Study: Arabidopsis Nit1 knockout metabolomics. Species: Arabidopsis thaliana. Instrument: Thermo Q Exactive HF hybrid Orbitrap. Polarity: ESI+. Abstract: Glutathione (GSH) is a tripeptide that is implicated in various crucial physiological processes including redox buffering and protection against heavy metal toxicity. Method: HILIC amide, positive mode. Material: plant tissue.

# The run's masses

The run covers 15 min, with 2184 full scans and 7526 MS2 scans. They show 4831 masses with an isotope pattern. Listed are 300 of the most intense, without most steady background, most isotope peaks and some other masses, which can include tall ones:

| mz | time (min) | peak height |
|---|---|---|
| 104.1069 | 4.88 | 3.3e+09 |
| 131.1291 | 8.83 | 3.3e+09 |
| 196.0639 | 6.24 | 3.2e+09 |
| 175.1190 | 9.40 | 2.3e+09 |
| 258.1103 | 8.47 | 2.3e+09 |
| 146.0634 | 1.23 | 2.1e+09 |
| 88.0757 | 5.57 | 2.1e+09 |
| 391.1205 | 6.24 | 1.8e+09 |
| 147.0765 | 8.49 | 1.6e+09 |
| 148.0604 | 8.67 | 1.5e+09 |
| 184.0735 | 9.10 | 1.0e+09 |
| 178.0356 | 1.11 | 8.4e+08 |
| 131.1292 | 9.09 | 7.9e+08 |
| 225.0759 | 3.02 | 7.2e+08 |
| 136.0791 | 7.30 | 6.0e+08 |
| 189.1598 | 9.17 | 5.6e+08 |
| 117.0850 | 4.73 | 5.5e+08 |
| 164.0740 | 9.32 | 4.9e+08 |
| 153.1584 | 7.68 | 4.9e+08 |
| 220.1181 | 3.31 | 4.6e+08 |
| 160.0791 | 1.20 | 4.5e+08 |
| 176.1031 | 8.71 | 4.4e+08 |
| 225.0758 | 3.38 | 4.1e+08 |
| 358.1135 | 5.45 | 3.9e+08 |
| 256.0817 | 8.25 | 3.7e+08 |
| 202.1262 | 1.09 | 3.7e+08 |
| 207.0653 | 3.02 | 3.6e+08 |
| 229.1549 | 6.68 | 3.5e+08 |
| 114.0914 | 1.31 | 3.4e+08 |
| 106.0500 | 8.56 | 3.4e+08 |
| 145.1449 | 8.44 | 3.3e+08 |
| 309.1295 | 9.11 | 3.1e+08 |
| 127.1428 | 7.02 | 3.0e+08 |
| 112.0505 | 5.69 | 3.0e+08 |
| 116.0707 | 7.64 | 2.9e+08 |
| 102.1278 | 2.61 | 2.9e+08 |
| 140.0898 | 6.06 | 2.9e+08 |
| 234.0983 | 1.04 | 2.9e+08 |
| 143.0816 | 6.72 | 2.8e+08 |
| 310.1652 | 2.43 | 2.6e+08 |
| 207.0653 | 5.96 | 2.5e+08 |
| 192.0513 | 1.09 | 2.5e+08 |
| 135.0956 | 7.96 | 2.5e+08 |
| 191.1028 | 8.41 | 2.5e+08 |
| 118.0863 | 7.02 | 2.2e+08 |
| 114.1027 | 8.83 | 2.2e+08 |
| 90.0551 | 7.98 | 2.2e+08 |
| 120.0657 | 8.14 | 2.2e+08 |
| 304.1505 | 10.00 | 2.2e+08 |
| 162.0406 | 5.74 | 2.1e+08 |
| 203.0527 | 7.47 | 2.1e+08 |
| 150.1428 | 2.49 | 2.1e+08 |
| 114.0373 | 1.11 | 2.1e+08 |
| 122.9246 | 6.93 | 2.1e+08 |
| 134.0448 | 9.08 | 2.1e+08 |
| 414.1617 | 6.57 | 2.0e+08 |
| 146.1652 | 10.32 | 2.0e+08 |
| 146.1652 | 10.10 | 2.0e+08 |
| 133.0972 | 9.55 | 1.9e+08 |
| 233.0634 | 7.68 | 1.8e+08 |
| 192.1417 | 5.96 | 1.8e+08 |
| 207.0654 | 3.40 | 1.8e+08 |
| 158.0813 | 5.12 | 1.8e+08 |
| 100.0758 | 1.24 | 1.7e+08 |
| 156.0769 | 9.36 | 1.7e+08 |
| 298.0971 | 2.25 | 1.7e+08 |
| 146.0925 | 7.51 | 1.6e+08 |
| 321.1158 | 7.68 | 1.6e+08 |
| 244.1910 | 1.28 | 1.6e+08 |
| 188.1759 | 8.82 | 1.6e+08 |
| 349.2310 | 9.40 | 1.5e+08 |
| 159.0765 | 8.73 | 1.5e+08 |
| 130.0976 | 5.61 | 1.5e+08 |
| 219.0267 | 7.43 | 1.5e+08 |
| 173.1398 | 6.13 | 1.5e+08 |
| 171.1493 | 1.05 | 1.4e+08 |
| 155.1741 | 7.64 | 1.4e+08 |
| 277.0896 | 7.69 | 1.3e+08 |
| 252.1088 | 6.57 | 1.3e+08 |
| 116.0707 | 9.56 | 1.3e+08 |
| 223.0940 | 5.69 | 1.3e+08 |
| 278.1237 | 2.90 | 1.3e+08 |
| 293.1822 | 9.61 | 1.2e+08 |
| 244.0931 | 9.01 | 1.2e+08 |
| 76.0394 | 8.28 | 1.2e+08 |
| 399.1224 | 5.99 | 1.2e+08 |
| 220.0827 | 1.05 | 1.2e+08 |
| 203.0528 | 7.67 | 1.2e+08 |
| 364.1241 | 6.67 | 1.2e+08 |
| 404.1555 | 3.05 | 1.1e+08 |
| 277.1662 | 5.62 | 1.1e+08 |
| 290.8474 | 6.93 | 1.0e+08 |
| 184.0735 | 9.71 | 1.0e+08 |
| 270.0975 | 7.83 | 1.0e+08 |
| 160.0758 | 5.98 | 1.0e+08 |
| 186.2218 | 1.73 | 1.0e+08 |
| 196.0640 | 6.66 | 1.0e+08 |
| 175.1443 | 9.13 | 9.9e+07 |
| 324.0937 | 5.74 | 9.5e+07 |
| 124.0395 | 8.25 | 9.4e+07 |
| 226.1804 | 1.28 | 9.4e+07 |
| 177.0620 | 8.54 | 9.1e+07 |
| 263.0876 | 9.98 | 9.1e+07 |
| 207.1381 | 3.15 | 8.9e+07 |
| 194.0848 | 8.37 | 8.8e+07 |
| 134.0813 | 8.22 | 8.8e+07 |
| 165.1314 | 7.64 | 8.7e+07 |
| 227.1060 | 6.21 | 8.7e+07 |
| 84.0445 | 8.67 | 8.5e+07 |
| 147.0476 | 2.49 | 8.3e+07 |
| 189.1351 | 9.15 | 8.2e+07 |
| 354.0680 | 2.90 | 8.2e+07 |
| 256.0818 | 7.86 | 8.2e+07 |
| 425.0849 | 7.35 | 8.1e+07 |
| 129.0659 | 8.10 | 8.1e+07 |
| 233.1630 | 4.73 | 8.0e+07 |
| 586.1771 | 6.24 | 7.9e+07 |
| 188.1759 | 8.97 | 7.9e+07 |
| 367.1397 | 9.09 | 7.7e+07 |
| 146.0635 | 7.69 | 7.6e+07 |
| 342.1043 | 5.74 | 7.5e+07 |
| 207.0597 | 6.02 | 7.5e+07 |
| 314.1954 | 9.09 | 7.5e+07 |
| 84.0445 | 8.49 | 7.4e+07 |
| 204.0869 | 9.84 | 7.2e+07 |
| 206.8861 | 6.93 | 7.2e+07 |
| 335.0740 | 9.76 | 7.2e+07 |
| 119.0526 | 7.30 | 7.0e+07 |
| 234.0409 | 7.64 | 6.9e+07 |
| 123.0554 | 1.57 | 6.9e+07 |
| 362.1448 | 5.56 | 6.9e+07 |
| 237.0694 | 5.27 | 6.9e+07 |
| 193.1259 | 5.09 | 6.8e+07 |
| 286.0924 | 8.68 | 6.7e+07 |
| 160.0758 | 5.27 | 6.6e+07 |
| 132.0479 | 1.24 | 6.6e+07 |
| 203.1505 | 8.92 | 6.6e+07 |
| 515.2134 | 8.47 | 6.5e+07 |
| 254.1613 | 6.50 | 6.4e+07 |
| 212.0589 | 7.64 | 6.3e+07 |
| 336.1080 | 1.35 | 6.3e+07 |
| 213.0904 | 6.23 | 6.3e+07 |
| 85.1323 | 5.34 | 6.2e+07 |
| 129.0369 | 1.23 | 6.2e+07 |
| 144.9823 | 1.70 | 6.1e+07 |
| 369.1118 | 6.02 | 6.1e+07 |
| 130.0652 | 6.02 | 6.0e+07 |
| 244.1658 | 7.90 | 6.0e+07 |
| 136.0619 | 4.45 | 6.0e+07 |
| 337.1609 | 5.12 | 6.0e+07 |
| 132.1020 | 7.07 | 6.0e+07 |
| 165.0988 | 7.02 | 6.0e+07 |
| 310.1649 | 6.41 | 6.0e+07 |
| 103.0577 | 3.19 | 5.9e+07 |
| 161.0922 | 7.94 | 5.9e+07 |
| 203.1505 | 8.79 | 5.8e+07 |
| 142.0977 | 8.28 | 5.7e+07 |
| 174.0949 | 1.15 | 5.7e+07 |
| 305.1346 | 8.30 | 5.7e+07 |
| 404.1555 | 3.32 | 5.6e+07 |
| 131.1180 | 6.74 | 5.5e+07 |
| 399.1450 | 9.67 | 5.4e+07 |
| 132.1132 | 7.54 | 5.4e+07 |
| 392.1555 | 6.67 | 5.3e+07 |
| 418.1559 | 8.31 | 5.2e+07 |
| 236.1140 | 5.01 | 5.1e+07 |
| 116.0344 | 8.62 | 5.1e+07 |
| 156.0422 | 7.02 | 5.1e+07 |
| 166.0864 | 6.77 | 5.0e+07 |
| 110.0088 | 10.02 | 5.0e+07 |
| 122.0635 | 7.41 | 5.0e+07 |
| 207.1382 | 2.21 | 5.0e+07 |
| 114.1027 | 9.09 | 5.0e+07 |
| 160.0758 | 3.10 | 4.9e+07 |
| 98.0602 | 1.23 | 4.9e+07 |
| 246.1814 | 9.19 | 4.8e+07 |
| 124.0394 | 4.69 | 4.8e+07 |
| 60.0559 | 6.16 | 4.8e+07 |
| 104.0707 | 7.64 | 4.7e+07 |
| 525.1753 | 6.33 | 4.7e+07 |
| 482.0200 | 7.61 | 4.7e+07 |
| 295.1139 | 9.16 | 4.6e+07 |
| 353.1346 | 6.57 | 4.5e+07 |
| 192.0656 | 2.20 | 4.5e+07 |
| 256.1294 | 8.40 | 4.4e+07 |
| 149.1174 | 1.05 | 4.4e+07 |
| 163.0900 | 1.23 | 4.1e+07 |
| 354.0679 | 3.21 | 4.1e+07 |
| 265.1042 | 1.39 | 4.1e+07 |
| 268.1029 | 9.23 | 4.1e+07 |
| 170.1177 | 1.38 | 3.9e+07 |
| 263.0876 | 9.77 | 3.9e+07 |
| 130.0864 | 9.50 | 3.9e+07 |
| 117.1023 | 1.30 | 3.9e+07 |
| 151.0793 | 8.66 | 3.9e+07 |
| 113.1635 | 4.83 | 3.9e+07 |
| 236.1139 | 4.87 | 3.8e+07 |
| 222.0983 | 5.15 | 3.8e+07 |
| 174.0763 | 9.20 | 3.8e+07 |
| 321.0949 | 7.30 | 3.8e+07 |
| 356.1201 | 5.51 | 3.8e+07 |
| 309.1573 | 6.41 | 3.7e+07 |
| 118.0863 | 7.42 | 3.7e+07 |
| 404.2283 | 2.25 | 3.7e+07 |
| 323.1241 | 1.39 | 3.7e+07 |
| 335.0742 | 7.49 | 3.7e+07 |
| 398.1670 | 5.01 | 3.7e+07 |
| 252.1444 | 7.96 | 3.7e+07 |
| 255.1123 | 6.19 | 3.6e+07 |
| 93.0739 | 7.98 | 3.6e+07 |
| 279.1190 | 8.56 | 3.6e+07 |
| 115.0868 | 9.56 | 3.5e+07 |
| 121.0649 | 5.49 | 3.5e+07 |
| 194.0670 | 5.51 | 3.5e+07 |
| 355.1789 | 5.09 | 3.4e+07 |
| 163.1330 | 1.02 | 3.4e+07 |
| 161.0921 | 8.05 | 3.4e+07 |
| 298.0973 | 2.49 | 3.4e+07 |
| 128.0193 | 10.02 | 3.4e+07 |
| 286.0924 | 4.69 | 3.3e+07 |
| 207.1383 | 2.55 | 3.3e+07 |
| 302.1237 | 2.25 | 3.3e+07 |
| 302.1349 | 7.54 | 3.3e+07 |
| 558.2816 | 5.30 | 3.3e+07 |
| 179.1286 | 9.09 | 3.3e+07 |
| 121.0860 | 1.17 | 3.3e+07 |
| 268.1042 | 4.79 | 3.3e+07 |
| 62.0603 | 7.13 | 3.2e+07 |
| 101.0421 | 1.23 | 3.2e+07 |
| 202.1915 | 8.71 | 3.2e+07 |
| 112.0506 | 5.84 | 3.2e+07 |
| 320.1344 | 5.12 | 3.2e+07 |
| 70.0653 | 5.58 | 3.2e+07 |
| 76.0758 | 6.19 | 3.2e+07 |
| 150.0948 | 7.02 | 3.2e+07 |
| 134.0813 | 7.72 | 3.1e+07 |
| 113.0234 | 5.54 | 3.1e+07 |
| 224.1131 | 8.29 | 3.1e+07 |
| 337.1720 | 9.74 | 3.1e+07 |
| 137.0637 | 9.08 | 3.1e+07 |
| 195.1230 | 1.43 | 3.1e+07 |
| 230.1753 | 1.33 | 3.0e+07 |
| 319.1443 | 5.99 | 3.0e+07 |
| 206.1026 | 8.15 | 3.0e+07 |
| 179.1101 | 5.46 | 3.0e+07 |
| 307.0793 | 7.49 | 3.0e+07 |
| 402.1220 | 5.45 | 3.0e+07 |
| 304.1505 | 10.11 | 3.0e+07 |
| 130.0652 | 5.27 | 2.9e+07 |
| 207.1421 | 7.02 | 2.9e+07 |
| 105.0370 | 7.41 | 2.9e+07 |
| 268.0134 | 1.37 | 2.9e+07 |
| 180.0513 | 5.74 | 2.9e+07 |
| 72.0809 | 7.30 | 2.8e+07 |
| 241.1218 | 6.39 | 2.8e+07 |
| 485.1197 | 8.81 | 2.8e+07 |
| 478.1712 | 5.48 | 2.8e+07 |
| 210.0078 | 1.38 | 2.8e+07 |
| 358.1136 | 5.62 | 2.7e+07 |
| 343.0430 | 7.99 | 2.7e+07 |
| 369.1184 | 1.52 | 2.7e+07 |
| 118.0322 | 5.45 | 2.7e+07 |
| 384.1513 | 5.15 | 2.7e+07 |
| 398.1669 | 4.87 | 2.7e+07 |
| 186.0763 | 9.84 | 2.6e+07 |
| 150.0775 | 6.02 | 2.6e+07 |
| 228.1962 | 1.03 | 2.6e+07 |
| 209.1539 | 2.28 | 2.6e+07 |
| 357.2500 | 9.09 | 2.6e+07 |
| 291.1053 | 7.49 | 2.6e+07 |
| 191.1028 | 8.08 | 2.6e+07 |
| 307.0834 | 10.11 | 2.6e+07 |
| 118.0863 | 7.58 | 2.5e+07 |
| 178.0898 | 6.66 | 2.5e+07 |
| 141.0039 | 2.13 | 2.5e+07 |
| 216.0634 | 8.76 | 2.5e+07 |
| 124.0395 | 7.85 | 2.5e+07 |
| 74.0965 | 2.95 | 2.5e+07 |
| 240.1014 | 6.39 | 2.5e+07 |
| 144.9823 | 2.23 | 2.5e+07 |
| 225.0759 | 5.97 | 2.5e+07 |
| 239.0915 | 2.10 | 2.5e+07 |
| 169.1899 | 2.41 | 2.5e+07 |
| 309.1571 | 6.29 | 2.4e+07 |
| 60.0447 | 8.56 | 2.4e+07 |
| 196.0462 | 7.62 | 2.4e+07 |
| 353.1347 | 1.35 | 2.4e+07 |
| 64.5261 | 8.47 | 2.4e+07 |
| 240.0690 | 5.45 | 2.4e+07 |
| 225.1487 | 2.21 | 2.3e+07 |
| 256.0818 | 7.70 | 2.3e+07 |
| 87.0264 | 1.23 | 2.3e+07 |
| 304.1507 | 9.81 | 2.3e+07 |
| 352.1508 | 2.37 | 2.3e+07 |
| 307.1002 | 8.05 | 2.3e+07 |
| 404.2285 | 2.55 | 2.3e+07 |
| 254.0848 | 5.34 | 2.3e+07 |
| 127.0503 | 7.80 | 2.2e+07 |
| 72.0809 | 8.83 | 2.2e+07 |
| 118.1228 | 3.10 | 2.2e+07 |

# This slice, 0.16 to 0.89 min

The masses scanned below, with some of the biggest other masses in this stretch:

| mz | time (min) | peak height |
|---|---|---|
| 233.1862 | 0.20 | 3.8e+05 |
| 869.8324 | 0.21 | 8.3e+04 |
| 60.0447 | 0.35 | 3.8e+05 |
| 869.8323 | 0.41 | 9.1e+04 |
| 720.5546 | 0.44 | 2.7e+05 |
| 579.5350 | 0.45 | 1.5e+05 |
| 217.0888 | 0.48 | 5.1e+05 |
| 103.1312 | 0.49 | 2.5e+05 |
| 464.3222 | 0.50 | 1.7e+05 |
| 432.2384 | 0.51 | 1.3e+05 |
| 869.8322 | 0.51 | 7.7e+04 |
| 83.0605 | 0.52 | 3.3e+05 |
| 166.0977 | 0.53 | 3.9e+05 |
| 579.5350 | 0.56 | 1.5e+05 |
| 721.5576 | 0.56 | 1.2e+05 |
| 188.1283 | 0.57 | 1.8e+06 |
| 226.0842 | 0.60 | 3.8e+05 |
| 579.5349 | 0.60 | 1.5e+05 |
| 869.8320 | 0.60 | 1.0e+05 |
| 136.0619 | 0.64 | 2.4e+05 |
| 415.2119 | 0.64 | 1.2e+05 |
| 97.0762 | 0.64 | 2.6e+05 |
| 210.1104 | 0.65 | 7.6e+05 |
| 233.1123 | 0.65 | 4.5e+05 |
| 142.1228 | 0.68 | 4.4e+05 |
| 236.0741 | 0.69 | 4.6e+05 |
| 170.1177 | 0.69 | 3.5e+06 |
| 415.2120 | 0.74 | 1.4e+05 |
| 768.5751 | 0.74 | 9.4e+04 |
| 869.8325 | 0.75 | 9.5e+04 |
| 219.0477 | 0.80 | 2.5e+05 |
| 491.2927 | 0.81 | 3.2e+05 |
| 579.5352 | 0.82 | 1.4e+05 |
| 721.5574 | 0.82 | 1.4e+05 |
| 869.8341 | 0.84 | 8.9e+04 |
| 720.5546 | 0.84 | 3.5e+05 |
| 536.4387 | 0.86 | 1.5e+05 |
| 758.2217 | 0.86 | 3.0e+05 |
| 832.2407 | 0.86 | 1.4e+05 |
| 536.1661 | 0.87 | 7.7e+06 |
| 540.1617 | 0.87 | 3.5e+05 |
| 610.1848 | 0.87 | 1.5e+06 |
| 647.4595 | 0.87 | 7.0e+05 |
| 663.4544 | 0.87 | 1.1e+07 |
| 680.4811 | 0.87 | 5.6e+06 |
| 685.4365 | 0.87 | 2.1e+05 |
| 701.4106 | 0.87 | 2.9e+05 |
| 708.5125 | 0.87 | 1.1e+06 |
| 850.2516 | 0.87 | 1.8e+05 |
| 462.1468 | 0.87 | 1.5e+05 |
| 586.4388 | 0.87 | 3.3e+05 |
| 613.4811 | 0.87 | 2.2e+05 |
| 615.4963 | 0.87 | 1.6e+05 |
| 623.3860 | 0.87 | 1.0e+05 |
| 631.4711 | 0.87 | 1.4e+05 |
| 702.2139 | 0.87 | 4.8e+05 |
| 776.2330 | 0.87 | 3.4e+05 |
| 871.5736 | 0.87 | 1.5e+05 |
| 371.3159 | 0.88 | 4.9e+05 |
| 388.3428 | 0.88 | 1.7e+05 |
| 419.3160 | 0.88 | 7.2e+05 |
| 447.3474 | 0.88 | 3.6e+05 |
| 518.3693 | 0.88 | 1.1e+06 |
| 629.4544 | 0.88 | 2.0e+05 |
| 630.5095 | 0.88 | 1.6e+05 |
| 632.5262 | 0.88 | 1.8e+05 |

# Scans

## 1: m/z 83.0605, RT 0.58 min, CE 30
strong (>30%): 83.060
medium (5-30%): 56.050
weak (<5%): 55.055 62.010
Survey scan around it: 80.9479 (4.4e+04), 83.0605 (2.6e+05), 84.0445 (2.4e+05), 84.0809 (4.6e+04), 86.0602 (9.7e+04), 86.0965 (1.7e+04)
Likely formula C4H6N2 ([M+H]+, ion C4H7N2+). A better scan would help confirm this. Estimated probability 0.86.
Possible structures for C4H6N2 [M+H]+ (probability):
Fomepizole, Cc1cn[nH]c1: 31%
4-methylimidazole, Cc1cnc[nH]1: 5%
N-methylpyrazole, Cn1cccn1: 3%
5-methyl-1H-pyrazole, Cc1ccn[nH]1: 3%
1-Methylimidazole, Cn1ccnc1: 3%
something else: 55%
Fragment ions:
83.060 C4H7N2+ precursor
56.050 C3H6N+ (HCN lost)

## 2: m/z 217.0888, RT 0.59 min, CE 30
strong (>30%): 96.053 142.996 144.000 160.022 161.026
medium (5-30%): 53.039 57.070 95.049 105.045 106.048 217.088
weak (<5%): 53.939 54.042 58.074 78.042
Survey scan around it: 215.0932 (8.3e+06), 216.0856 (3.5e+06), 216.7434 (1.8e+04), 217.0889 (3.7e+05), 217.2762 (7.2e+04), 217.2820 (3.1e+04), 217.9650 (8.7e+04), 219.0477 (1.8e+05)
Likely magnesium adduct ion: MgC4H16N3O4Na+. Estimated probability 0.55.

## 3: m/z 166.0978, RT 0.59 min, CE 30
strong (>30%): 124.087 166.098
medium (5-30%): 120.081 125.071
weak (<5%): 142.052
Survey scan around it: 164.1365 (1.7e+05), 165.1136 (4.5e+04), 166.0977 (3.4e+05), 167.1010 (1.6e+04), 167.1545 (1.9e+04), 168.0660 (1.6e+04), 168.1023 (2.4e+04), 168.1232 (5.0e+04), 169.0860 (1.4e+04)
Likely formula C8H11N3O ([M+H]+, ion C8H12N3O+). Estimated probability 0.86.
Fragment ions:
166.098 C8H12N3O+ precursor
125.071 C6H9N2O+ (C2H3N lost)
124.087 C6H10N3+ (C2H2O lost)

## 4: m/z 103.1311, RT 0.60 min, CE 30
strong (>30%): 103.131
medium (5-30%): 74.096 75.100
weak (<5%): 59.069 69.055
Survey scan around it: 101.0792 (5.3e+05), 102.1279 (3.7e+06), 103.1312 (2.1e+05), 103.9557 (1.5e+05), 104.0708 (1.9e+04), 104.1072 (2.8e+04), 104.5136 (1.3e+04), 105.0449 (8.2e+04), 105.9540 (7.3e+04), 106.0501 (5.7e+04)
Ion formula C6H16N+; adduct and structure open. The selected precursor is its M+1 isotope peak.

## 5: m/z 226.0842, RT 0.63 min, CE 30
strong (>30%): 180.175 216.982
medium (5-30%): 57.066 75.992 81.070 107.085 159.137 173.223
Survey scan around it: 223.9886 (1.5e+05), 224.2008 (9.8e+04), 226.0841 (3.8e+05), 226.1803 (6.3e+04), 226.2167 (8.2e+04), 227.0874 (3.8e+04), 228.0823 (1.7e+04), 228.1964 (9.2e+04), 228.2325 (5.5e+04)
Ion formula C9H17KNO3+; adduct and structure open. This ion alone may not settle the call.

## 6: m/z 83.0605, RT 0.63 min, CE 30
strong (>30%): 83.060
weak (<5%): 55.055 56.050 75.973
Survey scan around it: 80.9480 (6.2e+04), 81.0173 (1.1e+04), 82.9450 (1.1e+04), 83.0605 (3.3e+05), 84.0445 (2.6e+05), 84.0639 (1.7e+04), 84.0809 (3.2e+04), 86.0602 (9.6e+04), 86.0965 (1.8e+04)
Likely formula C4H6N2 ([M+H]+, ion C4H7N2+). Estimated probability 0.81.
Possible structures for C4H6N2 [M+H]+ (probability):
Fomepizole, Cc1cn[nH]c1: 34%
4-methylimidazole, Cc1cnc[nH]1: 4%
1-Methylimidazole, Cn1ccnc1: 3%
something else: 59%
Fragment ions:
83.060 C4H7N2+ precursor
56.050 C3H6N+ (HCN lost)

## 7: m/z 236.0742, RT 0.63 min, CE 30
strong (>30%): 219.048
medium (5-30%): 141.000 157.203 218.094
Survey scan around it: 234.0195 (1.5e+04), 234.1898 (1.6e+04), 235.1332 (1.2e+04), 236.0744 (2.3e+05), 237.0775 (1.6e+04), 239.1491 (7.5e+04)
Tentative composition C12H14NO2S+. Estimated probability 0.65.
Fragment ions:
219.048 C12H11O2S+ (NH3 lost)
141.000 C6H5O2S+ (C6H9N lost)

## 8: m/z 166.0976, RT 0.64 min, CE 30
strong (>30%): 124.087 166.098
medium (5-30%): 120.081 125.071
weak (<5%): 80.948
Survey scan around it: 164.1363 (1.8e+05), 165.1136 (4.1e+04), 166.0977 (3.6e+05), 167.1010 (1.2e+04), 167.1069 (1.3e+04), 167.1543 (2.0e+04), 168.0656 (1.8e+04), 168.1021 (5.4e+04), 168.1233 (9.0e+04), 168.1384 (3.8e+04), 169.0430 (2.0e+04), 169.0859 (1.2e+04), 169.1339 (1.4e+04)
Likely formula C8H11N3O ([M+H]+, ion C8H12N3O+). Estimated probability 0.86.
Fragment ions:
166.098 C8H12N3O+ precursor
125.071 C6H9N2O+ (C2H3N lost)
124.087 C6H10N3+ (C2H2O lost)

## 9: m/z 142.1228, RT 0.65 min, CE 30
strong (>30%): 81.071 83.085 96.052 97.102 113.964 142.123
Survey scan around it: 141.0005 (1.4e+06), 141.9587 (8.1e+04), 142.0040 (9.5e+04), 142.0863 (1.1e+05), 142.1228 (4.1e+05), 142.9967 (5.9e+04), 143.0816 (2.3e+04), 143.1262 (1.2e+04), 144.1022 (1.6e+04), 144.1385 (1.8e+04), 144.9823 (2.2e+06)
Ion formula C8H16NO+; adduct and structure open. Estimated probability 0.99.
Fragment ions:
142.123 C8H16NO+ precursor
97.102 C7H13+ (CH3NO lost)
83.085 C6H11+ (C2H5NO lost)
81.071 C6H9+ (C2H7NO lost)

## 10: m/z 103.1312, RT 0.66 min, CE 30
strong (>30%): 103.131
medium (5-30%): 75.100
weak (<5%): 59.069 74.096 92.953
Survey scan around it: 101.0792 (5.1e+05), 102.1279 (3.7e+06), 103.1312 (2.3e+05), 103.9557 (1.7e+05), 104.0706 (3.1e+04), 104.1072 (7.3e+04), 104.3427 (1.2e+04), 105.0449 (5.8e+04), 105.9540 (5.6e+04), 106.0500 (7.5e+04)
Ion formula C6H16N+; adduct and structure open. The selected precursor is its M+1 isotope peak.

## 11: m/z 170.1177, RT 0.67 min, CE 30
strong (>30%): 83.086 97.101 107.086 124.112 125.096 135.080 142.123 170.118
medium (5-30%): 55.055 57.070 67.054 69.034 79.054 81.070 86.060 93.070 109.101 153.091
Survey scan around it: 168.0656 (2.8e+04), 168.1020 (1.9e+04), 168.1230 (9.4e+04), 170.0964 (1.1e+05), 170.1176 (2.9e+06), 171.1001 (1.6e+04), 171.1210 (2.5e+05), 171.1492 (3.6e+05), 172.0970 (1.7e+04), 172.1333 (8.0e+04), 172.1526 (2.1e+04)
Ion formula C9H16NO2+; adduct and structure open. Estimated probability 1.00.
Fragment ions:
170.118 C9H16NO2+ precursor
153.091 C9H13O2+ (NH3 lost)
142.123 C8H16NO+ (CO lost)
135.080 C9H11O+ (H2O + NH3 lost)
125.096 C8H13O+ (CH3NO lost)
124.112 C8H14N+ (CH2O2 lost)
109.101 C8H13+ (CH3NO2 lost)
107.086 C8H11+ (CH5NO2 lost)
97.101 C7H13+ (C2H3NO2 lost)
93.070 C7H9+ (C2H7NO2 lost)
86.060 C4H8NO+ (C5H8O lost)
83.086 C6H11+ (C3H5NO2 lost)
81.070 C6H9+ (C3H7NO2 lost)
79.054 C6H7+ (C3H9NO2 lost)
69.034 C4H5O+
67.054 C5H7+
57.070 C4H9+
55.055 C4H7+

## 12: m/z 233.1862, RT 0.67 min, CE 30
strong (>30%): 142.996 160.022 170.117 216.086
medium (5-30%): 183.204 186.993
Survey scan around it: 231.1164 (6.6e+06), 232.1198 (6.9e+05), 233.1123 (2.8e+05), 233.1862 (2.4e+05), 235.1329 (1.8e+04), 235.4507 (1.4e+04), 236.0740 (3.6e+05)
Tentative composition C11H25N2O3+. Some main peaks are unassigned, so the spectrum may be mixed. The spectrum may be mixed.

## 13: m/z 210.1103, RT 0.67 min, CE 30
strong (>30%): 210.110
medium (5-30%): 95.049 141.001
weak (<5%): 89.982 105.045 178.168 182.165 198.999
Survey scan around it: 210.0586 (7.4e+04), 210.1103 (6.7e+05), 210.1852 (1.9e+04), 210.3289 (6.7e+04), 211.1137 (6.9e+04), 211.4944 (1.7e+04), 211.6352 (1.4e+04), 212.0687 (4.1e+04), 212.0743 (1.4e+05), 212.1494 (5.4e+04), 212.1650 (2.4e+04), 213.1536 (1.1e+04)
Ion formula C9H17NNaO3+; adduct and structure open. This ion alone may not settle the call.

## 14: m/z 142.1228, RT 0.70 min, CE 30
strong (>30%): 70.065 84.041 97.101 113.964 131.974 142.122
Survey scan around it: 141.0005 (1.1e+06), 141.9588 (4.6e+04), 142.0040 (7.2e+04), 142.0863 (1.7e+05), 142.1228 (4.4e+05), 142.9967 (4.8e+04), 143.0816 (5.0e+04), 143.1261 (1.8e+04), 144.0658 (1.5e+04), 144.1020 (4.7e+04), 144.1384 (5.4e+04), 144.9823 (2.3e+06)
Tentative composition C8H16NO+. May be an in-source fragment.

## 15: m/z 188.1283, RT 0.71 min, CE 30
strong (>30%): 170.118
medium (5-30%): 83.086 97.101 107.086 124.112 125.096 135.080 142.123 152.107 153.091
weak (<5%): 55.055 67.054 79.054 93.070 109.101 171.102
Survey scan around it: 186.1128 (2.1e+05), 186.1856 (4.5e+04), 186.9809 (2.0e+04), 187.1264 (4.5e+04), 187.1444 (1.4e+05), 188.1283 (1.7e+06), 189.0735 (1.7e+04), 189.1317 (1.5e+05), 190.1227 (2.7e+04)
Likely formula C9H17NO3 ([M+H]+, ion C9H18NO3+). Estimated probability 0.98.
Possible structures for C9H17NO3 [M+H]+ (probability):
9-amino-9-oxononanoic acid, NC(=O)CCCCCCCC(=O)O: 35%
8-amino-7-oxononanoic acid, CC(N)C(=O)CCCCCC(=O)O: 7%
8-amino-2-methyl-8-oxooctanoic acid, CC(CCCCCC(N)=O)C(=O)O: 5%
something else: 53%
Fragment ions:
170.118 C9H16NO2+ (H2O lost)
153.091 C9H13O2+ (H2O + NH3 lost)
152.107 C9H14NO+ (2 H2O lost)
142.123 C8H16NO+ (CH2O2 lost)
135.080 C9H11O+ (2 H2O + NH3 lost)
125.096 C8H13O+ (CH5NO2 lost)
124.112 C8H14N+ (CH2O2 + H2O lost)
107.086 C8H11+
97.101 C7H13+ (C2H5NO3 lost)
83.086 C6H11+
79.054 C6H7+

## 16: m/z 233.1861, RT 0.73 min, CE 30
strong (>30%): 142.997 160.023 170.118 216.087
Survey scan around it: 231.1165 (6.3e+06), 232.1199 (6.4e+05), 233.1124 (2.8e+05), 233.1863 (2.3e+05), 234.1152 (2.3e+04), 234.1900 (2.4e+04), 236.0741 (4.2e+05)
Tentative composition C11H25N2O3+. Some main peaks are unassigned, so the spectrum may be mixed. The spectrum may be mixed.

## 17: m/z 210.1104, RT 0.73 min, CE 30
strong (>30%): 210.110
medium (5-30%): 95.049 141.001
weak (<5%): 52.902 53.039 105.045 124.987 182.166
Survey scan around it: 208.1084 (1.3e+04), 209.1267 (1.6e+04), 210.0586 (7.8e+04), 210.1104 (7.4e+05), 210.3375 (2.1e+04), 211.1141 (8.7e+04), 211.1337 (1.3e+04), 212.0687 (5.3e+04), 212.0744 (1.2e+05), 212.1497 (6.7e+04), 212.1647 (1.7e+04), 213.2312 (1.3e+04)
Ion formula C9H17NNaO3+; adduct and structure open. This ion alone may not settle the call.

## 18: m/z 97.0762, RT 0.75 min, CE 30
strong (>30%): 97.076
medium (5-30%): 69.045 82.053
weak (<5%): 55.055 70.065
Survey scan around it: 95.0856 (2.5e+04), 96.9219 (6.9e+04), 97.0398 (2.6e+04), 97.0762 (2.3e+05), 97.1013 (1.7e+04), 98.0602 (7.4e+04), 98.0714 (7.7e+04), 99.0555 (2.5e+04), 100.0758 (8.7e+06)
Likely formula C5H8N2 ([M+H]+, ion C5H9N2+). Estimated probability 0.82.
Possible structures for C5H8N2 [M+H]+ (probability):
5-ethyl-1H-imidazole, CCc1cnc[nH]1: 11%
2-ethyl-1H-imidazole, CCc1ncc[nH]1: 4%
something else: 85%
Fragment ions:
97.076 C5H9N2+ precursor
70.065 C4H8N+ (HCN lost)
69.045 C3H5N2+ (C2H4 lost)
55.055 C4H7+ (CH2N2 lost)

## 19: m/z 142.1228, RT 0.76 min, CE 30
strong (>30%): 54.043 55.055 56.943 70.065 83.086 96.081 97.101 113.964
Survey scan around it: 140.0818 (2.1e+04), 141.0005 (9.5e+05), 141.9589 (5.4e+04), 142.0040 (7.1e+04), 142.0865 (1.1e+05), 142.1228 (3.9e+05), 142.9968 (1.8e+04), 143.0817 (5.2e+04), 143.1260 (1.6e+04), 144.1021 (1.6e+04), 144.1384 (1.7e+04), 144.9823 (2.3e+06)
Ion formula C8H16NO+; adduct and structure open. Estimated probability 1.00.
Possible structures for C8H17NO2 [M+H-H2O]+ (probability):
Pregabalin, CC(C)CC(CN)CC(=O)O: 14%
something else: 86%
Fragment ions:
97.101 C7H13+ (CH3NO lost)
96.081 C6H10N+ (C2H6O lost)
83.086 C6H11+ (C2H5NO lost)
70.065 C4H8N+ (C4H8O lost)
55.055 C4H7+ (C4H9NO lost)

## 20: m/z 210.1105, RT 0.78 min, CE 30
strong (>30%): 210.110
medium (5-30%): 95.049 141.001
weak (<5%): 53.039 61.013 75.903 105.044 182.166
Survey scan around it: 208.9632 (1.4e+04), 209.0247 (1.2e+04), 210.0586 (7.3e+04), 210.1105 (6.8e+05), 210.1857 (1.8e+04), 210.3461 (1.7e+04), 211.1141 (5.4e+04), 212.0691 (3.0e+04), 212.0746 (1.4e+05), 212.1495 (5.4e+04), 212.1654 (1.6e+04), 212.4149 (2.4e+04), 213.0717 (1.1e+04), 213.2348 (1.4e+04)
Ion formula C9H17NNaO3+; adduct and structure open. This ion alone may not settle the call.

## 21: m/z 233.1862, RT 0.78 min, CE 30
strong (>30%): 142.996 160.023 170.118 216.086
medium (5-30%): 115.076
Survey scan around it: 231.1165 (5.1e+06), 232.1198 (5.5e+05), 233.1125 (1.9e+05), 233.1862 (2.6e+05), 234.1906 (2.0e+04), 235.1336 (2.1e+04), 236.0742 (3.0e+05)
Tentative composition C11H25N2O3+. Some main peaks are unassigned, so the spectrum may be mixed.

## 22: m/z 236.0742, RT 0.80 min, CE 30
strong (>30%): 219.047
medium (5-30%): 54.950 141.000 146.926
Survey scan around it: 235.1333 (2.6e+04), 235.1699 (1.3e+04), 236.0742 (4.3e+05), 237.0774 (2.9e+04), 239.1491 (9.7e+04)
Tentative composition C12H14NO2S+. Estimated probability 0.54.
Fragment ions:
219.047 C12H11O2S+ (NH3 lost)
141.000 C6H5O2S+ (C6H9N lost)

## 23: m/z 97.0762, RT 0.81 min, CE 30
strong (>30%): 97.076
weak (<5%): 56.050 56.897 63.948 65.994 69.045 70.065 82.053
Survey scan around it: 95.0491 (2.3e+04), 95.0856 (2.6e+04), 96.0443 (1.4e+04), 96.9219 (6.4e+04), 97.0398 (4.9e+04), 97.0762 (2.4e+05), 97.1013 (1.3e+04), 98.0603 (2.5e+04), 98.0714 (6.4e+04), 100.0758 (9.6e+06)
Ion formula C5H9N2+; adduct and structure open. Estimated probability 1.00.
Fragment ions:
97.076 C5H9N2+ precursor
70.065 C4H8N+ (HCN lost)
69.045 C3H5N2+ (C2H4 lost)
56.050 C3H6N+ (C2H3N lost)

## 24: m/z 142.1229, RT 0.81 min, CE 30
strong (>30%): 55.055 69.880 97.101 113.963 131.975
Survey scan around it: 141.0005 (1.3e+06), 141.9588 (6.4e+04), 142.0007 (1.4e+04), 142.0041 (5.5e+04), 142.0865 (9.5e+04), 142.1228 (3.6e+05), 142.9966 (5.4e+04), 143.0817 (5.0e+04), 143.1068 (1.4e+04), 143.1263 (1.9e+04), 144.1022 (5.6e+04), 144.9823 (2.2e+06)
Tentative composition C8H16NO+. May be an in-source fragment.

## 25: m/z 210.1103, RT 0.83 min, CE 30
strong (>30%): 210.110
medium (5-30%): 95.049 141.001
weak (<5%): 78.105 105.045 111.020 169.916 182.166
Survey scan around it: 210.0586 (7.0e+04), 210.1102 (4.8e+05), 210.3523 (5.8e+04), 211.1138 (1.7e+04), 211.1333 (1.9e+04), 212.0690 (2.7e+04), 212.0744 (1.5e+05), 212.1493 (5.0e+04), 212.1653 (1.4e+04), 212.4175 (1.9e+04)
Ion formula C9H17NNaO3+; adduct and structure open. This ion alone may not settle the call.

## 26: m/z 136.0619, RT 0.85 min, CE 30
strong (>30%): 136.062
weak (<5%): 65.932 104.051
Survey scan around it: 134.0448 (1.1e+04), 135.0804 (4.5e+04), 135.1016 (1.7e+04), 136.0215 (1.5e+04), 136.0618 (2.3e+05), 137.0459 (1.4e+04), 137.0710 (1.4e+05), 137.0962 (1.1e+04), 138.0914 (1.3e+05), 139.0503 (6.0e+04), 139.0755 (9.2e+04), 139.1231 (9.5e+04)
Ion formula C5H6N5+; adduct and structure open. A better scan would help confirm this.

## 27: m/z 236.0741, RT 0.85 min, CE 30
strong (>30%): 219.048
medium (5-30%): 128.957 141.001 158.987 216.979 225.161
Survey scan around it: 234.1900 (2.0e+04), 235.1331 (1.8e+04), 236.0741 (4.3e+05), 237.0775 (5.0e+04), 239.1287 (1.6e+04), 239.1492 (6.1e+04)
Tentative composition C12H14NO2S+. Estimated probability 0.51.
Fragment ions:
219.048 C12H11O2S+ (NH3 lost)
141.001 C6H5O2S+ (C6H9N lost)

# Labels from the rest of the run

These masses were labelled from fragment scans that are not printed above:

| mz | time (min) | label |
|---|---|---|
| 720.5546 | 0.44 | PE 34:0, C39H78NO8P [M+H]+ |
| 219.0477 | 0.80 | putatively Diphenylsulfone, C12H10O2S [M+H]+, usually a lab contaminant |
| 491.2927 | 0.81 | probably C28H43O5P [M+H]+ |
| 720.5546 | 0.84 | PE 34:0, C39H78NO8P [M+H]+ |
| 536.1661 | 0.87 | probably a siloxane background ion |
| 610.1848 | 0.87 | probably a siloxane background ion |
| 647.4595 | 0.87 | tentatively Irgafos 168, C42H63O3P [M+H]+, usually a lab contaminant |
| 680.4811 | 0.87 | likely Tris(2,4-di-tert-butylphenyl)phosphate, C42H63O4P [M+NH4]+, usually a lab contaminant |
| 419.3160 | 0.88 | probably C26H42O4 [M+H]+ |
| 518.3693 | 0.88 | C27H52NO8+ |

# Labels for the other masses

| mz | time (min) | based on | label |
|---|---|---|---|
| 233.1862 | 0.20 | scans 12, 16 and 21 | tentatively C11H25N2O3+ (the spectrum may be mixed) |
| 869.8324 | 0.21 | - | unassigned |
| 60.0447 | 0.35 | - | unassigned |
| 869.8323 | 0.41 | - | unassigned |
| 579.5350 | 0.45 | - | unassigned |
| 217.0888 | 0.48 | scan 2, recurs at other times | probably a magnesium adduct ion (perhaps background, or a peak's tail) |
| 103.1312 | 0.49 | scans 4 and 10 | perhaps an isotope peak of C6H16N+ |
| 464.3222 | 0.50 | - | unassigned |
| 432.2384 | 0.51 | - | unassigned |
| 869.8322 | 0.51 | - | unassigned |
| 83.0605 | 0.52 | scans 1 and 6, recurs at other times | probably C4H6N2 [M+H]+ (perhaps background, or a peak's tail) |
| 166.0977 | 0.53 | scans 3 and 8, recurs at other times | probably C8H11N3O [M+H]+ (perhaps background, or a peak's tail) |
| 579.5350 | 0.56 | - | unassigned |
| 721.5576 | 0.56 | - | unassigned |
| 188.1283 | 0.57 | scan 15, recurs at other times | probably C9H17NO3 [M+H]+ (perhaps background, or a peak's tail) |
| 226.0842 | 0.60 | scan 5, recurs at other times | probably C9H17KNO3+ (perhaps background, or a peak's tail) |
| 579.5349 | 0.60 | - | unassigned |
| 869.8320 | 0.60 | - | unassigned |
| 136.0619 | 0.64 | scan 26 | probably C5H6N5+ |
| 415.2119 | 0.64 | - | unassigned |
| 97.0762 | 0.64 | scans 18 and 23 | probably C5H8N2 [M+H]+ |
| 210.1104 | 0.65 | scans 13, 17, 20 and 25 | probably C9H17NNaO3+ |
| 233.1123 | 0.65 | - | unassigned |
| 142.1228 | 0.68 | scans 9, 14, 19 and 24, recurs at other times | C8H16NO+ (perhaps background, or a peak's tail) |
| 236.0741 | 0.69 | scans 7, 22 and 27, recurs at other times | tentatively C12H14NO2S+ (perhaps background, or a peak's tail) |
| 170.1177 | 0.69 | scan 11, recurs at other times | C9H16NO2+ (perhaps background, or a peak's tail) |
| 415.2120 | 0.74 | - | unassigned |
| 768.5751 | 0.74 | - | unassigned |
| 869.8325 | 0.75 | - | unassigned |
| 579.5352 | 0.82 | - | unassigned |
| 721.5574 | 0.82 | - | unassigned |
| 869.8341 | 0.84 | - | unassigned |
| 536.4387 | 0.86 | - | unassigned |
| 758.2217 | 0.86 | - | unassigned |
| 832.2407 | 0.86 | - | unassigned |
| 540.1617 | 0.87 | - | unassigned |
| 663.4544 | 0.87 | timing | probably [M+H]+ of the molecule that gives 680.4811 (likely Tris(2,4-di-tert-butylphenyl)phosphate), usually a lab contaminant |
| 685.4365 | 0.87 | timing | probably [M+Na]+ of the molecule that gives 680.4811 (likely Tris(2,4-di-tert-butylphenyl)phosphate), usually a lab contaminant |
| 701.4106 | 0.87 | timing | probably [M+K]+ of the molecule that gives 680.4811 (likely Tris(2,4-di-tert-butylphenyl)phosphate), usually a lab contaminant |
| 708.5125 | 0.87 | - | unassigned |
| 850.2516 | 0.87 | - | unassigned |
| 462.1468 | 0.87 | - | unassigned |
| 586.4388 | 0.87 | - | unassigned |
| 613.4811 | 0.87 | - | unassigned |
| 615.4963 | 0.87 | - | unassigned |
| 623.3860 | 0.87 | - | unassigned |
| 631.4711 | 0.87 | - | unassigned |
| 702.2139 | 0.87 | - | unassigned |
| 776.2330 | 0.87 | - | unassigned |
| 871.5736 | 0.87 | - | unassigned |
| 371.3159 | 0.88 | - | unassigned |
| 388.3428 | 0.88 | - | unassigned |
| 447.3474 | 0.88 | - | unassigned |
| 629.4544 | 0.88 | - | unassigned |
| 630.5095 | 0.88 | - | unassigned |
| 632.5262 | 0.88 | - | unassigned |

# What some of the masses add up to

- At 0.87 min, 4 masses probably come from one molecule, likely Tris(2,4-di-tert-butylphenyl)phosphate (C42H63O4P), usually a lab contaminant: 680.4811 [M+NH4]+, 663.4544 [M+H]+, 685.4365 [M+Na]+ and 701.4106 [M+K]+.